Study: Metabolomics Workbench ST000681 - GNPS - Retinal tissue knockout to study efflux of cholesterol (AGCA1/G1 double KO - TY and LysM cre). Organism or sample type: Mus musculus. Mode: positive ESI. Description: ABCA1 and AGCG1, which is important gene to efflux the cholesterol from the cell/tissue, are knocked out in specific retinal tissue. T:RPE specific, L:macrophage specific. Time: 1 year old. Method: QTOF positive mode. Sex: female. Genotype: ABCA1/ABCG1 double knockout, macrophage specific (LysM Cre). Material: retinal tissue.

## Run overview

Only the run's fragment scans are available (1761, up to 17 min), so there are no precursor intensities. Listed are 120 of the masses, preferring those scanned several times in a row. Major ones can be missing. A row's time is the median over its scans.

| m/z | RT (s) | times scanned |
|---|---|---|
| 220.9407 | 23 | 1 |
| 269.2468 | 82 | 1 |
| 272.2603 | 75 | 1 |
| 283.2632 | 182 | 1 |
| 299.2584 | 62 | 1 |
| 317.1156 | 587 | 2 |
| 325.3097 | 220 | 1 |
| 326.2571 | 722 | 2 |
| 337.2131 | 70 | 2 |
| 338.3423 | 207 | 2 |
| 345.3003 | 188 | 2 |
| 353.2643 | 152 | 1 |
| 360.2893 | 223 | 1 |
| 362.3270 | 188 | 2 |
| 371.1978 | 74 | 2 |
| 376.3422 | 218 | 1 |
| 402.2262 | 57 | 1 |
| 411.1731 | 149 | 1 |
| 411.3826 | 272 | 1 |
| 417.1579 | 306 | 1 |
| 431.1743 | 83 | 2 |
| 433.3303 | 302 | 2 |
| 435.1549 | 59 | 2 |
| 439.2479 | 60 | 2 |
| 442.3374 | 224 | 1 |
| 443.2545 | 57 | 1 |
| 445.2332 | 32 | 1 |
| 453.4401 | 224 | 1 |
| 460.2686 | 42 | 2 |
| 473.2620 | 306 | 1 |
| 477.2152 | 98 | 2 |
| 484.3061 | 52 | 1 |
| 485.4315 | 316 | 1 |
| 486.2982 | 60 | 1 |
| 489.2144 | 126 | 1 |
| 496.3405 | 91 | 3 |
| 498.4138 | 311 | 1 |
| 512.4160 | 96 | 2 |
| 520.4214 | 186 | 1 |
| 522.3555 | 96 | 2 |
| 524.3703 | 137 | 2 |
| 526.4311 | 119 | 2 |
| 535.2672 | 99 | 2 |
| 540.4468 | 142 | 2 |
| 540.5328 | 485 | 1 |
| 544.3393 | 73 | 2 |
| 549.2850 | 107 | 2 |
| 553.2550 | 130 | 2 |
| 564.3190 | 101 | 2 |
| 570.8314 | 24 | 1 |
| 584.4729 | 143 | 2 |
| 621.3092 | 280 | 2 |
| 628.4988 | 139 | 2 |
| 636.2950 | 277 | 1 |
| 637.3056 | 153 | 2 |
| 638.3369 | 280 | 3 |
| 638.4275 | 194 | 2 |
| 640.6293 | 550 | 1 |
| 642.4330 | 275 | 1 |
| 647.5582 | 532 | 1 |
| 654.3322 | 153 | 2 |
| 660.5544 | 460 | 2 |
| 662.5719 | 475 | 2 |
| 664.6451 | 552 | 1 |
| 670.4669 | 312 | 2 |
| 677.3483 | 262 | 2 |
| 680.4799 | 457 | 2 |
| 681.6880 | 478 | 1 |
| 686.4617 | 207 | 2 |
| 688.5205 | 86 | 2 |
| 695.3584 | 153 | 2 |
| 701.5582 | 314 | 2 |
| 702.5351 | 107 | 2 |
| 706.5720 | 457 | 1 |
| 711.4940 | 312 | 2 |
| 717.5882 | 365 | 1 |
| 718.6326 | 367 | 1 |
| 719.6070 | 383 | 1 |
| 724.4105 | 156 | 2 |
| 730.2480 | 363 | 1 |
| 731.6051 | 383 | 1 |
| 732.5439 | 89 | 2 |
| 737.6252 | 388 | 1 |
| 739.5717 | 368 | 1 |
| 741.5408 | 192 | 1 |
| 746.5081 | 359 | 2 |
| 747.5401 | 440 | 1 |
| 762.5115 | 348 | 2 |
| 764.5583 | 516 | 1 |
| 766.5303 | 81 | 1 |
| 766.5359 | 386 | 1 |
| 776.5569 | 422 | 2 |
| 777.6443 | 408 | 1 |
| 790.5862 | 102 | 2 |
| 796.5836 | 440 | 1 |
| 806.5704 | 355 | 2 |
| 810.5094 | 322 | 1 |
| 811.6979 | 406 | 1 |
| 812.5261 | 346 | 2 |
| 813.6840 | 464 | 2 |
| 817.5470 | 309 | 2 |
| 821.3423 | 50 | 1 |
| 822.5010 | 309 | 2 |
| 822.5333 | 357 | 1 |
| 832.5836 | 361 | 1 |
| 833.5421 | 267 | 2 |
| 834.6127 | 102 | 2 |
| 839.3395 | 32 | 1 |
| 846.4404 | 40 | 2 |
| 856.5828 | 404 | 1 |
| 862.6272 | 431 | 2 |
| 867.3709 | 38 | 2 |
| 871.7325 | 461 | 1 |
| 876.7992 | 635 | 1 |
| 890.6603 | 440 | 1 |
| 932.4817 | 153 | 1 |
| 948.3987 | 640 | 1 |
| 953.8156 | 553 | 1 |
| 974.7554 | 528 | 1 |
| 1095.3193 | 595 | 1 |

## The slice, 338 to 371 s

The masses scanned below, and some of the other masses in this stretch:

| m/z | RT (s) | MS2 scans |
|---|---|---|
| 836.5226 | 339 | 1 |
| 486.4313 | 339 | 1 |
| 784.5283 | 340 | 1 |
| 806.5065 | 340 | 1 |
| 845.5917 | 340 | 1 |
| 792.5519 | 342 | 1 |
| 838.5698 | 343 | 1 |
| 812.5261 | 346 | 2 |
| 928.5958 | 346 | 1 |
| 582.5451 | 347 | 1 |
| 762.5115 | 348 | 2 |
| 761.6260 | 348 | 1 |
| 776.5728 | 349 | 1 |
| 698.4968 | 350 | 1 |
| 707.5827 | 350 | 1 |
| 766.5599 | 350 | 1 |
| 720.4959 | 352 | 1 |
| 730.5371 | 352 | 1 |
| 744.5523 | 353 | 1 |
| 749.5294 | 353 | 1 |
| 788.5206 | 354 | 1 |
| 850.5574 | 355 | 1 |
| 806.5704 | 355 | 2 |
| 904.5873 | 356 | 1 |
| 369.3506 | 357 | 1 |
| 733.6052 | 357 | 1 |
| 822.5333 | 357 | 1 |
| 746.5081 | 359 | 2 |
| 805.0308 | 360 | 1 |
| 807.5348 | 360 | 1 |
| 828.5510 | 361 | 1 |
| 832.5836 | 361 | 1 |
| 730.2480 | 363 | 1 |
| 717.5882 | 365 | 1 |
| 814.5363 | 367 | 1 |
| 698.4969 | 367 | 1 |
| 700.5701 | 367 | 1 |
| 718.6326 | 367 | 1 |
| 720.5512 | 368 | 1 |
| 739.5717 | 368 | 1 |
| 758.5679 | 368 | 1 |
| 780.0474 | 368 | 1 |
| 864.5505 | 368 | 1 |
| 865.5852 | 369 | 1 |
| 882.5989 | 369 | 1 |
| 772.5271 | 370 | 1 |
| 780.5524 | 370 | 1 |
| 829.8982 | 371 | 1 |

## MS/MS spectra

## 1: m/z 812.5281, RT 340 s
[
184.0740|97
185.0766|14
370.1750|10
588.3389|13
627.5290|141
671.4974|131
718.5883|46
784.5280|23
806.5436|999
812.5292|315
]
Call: Tentative composition C47H75NO8P+. A better scan would help confirm this. Much of the strong signal is not assigned to this ion.

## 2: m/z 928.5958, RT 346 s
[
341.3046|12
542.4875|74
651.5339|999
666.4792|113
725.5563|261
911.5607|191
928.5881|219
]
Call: A weak lead: PI 40:6, C49H83O13P, [M+NH4]+.
Assigned peaks:
  m/z 725.5563 C42H77O9+
  m/z 911.5607 C49H84O13P+
  m/z 928.5881 C49H87NO13P+ (precursor)

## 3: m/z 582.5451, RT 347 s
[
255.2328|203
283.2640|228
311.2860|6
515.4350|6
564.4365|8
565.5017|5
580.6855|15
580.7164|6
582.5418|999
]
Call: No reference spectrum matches. Candidate ion formulas, none certain: C36H72NO4+ 0.68. If C36H72NO4+: assigned ions: 283.2640 C18H35O2+, 255.2328 C16H31O2+.

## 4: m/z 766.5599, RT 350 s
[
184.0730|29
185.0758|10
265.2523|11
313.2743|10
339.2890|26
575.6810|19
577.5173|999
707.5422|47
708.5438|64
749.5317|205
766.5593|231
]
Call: [M+NH4]+ of PG 34:1, C40H77O10P (rule-based lipid annotation).
Assigned peaks:
  m/z 577.5173 C37H69O4+
  m/z 749.5317 C40H78O10P+
  m/z 766.5593 C40H81NO10P+ (precursor)

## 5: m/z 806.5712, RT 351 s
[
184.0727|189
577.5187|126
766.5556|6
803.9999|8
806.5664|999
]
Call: C46H81NO8P+; most likely C46H80NO8P as [M+H]+. No structure assigned. Likely class: Glycerophospholipids.
Assigned peaks:
  m/z 184.0727 C5H15NO4P+
  m/z 577.5187 C37H69O4+
  m/z 806.5664 C46H81NO8P+ (precursor)

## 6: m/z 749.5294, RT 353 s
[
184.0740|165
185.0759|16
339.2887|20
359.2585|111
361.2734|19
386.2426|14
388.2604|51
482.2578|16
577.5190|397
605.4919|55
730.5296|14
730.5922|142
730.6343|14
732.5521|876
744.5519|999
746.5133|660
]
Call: Appears at about the same time as scan 4, and the two masses fit one molecule, C40H77O10P, as [M+NH4]+ there and [M+H]+ here. The ion is then C40H78O10P+.

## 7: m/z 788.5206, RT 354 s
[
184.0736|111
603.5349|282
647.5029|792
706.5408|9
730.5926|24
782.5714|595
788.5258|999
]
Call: Composition C45H75NO8P+; not identified further.

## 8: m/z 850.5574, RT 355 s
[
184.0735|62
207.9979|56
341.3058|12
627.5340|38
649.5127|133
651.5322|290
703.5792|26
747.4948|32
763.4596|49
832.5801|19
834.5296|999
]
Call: Tentative composition C47H81NO10P+.
Assigned peaks:
  m/z 184.0735 C5H15NO4P+
  m/z 763.4596 C42H68O10P+
  m/z 834.5296 C46H77NO10P+

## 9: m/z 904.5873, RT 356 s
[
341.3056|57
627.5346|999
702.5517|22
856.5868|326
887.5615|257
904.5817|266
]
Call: Level 3: PI 38:4 | C47H83O13P | [M+NH4]+. Only the total of carbons and double bonds is known.
Assigned peaks:
  m/z 341.3056 C21H41O3+
  m/z 627.5346 C41H71O4+
  m/z 887.5615 C47H84O13P+

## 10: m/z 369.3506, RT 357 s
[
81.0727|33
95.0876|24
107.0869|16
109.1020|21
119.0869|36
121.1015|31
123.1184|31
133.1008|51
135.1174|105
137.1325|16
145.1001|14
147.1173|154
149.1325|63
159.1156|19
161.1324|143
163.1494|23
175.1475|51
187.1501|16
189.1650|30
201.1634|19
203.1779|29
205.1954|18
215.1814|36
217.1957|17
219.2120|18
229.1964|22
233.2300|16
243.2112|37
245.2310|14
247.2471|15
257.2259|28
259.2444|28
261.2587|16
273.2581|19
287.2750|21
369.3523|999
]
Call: Composition C27H45+; not identified further. Likely class: Steroids and steroid derivatives.
Assigned peaks:
  m/z 109.1020 C8H13+
  m/z 121.1015 C9H13+
  m/z 133.1008 C10H13+
  m/z 135.1174 C10H15+
  m/z 137.1325 C10H17+
  m/z 147.1173 C11H15+
  m/z 149.1325 C11H17+
  m/z 161.1324 C12H17+
  m/z 163.1494 C12H19+
  m/z 175.1475 C13H19+
  m/z 189.1650 C14H21+
  m/z 201.1634 C15H21+
  m/z 205.1954 C15H25+
  m/z 215.1814 C16H23+
  m/z 217.1957 C16H25+
  m/z 219.2120 C16H27+
  m/z 229.1964 C17H25+
  m/z 243.2112 C18H27+
  m/z 257.2259 C19H29+
  m/z 261.2587 C19H33+
  m/z 273.2581 C20H33+
  m/z 287.2750 C21H35+
  m/z 369.3523 C27H45+ (precursor)

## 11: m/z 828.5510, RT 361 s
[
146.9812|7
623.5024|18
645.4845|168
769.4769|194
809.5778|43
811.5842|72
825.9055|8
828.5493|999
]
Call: C46H80NNaO8P+; most likely C46H80NO8P as [M+Na]+. No structure assigned.
Assigned peaks:
  m/z 769.4769 C43H71NaO8P+
  m/z 828.5493 C46H80NNaO8P+ (precursor)

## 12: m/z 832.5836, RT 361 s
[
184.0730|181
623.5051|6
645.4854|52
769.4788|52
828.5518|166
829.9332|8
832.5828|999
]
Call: phosphatidylcholine; PC 40:7; C48H82NO8P; [M+H]+. Only the total of carbons and double bonds is known.
Assigned peaks:
  m/z 184.0730 C5H15NO4P+
  m/z 645.4854 C36H70O7P+
  m/z 832.5828 C48H83NO8P+ (precursor)

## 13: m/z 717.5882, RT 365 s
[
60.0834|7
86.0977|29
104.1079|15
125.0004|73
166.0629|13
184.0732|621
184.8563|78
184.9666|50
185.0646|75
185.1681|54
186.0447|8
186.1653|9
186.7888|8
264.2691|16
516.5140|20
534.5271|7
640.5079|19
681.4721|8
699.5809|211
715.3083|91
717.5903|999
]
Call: sphingomyelin; SM 35:1;O2; C40H81N2O6P; [M+H]+. Only the total of carbons and double bonds is known.
Assigned peaks:
  m/z 86.0977 C5H12N+
  m/z 125.0004 C2H6O4P+
  m/z 184.0732 C5H15NO4P+
  m/z 699.5809 C40H80N2O5P+
  m/z 717.5903 C40H82N2O6P+ (precursor)

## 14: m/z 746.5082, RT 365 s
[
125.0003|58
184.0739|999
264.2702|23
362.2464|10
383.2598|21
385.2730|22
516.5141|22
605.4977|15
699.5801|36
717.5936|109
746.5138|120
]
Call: Tentative composition C43H73NO7P+.
Assigned peaks:
  m/z 125.0003 C2H6O4P+
  m/z 184.0739 C5H15NO4P+
  m/z 746.5138 C43H73NO7P+ (precursor)

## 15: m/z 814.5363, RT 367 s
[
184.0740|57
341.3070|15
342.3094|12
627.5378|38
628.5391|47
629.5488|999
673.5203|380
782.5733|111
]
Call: The ion is best explained as C47H77NO8P+.
Assigned peaks:
  m/z 184.0740 C5H15NO4P+
  m/z 629.5488 C41H73O4+
  m/z 673.5203 C45H69O4+

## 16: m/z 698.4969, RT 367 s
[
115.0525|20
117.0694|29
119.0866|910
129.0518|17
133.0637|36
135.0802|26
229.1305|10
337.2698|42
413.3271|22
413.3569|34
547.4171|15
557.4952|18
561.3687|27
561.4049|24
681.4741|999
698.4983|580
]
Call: Tentative composition C42H68NO7+.
Structure candidates for C42H64O7 [M+NH4]+, most likely first:
  14% CCCCCCCCCCCCCCCCCC(=O)OCC(O)C1OC(c2ccc(C)c(C)c2)OC2COC(c3ccc(C)c(C)c3)OC21
  86% something else
Assigned peaks:
  m/z 119.0866 C9H11+
  m/z 681.4741 C42H65O7+
  m/z 698.4983 C42H68NO7+ (precursor)

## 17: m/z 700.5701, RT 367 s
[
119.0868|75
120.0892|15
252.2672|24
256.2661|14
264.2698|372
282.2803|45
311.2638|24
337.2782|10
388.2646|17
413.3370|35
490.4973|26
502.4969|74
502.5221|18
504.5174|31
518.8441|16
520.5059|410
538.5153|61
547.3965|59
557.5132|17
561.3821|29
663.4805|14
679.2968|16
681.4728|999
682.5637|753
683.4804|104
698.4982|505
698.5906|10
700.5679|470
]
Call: hexosylceramide; HexCer 18:1;O2/16:0; C40H77NO8; [M+H]+. Double-bond positions are not determined.
Assigned peaks:
  m/z 119.0868 C9H11+
  m/z 264.2698 C18H34N+
  m/z 282.2803 C18H36NO+
  m/z 502.4969 C34H64NO+
  m/z 682.5637 C40H76NO7+
  m/z 700.5679 C40H78NO8+ (precursor)

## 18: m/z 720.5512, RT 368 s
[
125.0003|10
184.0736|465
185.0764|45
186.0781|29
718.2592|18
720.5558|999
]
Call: PC 31:0, C39H78NO8P, [M+H]+; phosphatidylcholine by its class-specific fragments. Only the total of carbons and double bonds is known.
Assigned peaks:
  m/z 184.0736 C5H15NO4P+
  m/z 720.5558 C39H79NO8P+ (precursor)

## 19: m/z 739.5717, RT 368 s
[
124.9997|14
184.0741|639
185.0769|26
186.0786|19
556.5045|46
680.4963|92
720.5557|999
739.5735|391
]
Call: Comes out with scan 13, and the two masses fit one molecule, C40H81N2O6P, as [M+H]+ there and [M+Na]+ here. A weak lead: SM 35:1;O2, C40H81N2O6P, [M+Na]+.
Assigned peaks:
  m/z 680.4963 C37H72NNaO6P+
  m/z 739.5735 C40H81N2NaO6P+ (precursor)

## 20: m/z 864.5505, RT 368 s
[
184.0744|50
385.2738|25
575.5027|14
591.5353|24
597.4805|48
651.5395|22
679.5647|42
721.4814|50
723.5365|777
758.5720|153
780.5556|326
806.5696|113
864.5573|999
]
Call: Tentative composition C51H79NO8P+. Likely class: Glycerophospholipids.
Assigned peaks:
  m/z 184.0744 C5H15NO4P+
  m/z 679.5647 C45H75O4+
  m/z 723.5365 C49H71O4+
  m/z 758.5720 C49H76NO5+
  m/z 780.5556 C51H74NO5+
  m/z 864.5573 C51H79NO8P+ (precursor)

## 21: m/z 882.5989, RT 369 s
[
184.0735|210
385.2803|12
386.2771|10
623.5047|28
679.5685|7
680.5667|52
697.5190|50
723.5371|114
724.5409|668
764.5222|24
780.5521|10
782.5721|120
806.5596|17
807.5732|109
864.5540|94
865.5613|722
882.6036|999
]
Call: Tentative composition C52H85NO8P+. A better scan would help confirm this.
Assigned peaks:
  m/z 184.0735 C5H15NO4P+
  m/z 807.5732 C50H80O6P+
  m/z 882.6036 C52H85NO8P+ (precursor)

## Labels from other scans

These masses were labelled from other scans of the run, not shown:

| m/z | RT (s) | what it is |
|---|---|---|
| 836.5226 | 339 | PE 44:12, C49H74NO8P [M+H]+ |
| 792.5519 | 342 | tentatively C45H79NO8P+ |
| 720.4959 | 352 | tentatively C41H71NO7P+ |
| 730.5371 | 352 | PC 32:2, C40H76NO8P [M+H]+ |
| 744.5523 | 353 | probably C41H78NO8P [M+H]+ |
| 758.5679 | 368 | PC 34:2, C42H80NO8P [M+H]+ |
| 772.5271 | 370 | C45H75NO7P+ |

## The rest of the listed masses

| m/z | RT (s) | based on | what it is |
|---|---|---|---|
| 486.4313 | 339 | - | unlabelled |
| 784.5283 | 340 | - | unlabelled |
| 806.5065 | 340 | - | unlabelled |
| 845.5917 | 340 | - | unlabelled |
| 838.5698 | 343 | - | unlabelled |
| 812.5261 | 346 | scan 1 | tentatively C47H75NO8P+ (the spectrum may be mixed) |
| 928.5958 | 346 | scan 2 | tentatively PI 40:6, C49H83O13P [M+NH4]+ |
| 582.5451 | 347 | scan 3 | unlabelled |
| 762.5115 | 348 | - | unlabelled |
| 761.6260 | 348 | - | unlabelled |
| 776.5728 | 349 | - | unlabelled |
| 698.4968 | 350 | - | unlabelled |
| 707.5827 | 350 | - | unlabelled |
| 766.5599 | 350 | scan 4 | PG 34:1 or its isomer BMP, C40H77O10P [M+NH4]+ |
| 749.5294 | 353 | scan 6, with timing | probably [M+H]+ of the molecule that gives 766.5599 (PG 34:1 or its isomer BMP) |
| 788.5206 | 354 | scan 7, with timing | probably C45H75NO8P+, though it may just be [M+2Na-H]+ of the molecule that gives 744.5523 (C41H78NO8P) |
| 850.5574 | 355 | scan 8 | tentatively C47H81NO10P+ |
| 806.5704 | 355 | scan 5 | probably C46H80NO8P [M+H]+ |
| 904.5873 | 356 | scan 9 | PI 38:4, C47H83O13P [M+NH4]+ |
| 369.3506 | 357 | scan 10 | C27H45+ |
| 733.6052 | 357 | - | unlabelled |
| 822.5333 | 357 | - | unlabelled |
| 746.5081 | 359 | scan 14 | tentatively C43H73NO7P+ |
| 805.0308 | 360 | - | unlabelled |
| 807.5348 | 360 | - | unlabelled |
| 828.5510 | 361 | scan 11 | probably C46H80NO8P [M+Na]+ |
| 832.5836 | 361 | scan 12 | PC 40:7, C48H82NO8P [M+H]+ |
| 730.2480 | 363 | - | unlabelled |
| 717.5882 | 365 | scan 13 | SM 35:1;O2, C40H81N2O6P [M+H]+ |
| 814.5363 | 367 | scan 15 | C47H77NO8P+ |
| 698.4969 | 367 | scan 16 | tentatively C42H68NO7+ |
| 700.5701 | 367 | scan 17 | HexCer 18:1;O2/16:0, C40H77NO8 [M+H]+ |
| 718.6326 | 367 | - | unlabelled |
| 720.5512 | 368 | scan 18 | PC 31:0, C39H78NO8P [M+H]+ |
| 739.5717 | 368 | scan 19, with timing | probably [M+Na]+ of the molecule that gives 717.5882 (SM 35:1;O2) |
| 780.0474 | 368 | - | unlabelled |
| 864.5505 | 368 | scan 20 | tentatively C51H79NO8P+ |
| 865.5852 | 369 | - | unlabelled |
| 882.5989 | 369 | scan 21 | tentatively C52H85NO8P+ |
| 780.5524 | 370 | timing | probably [M+Na]+ of the molecule that gives 758.5679 (PC 34:2) |
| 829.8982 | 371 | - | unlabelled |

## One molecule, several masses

- At 350 s, 2 masses probably come from one molecule, PG 34:1 or its isomer BMP (C40H77O10P): 766.5599 [M+NH4]+ and 749.5294 [M+H]+.
- At 365 s, 2 masses probably come from one molecule, SM 35:1;O2 (C40H81N2O6P): 717.5882 [M+H]+ and 739.5717 [M+Na]+.
- At 368 s, 2 masses probably come from one molecule, PC 34:2 (C42H80NO8P): 758.5679 [M+H]+ and 780.5524 [M+Na]+.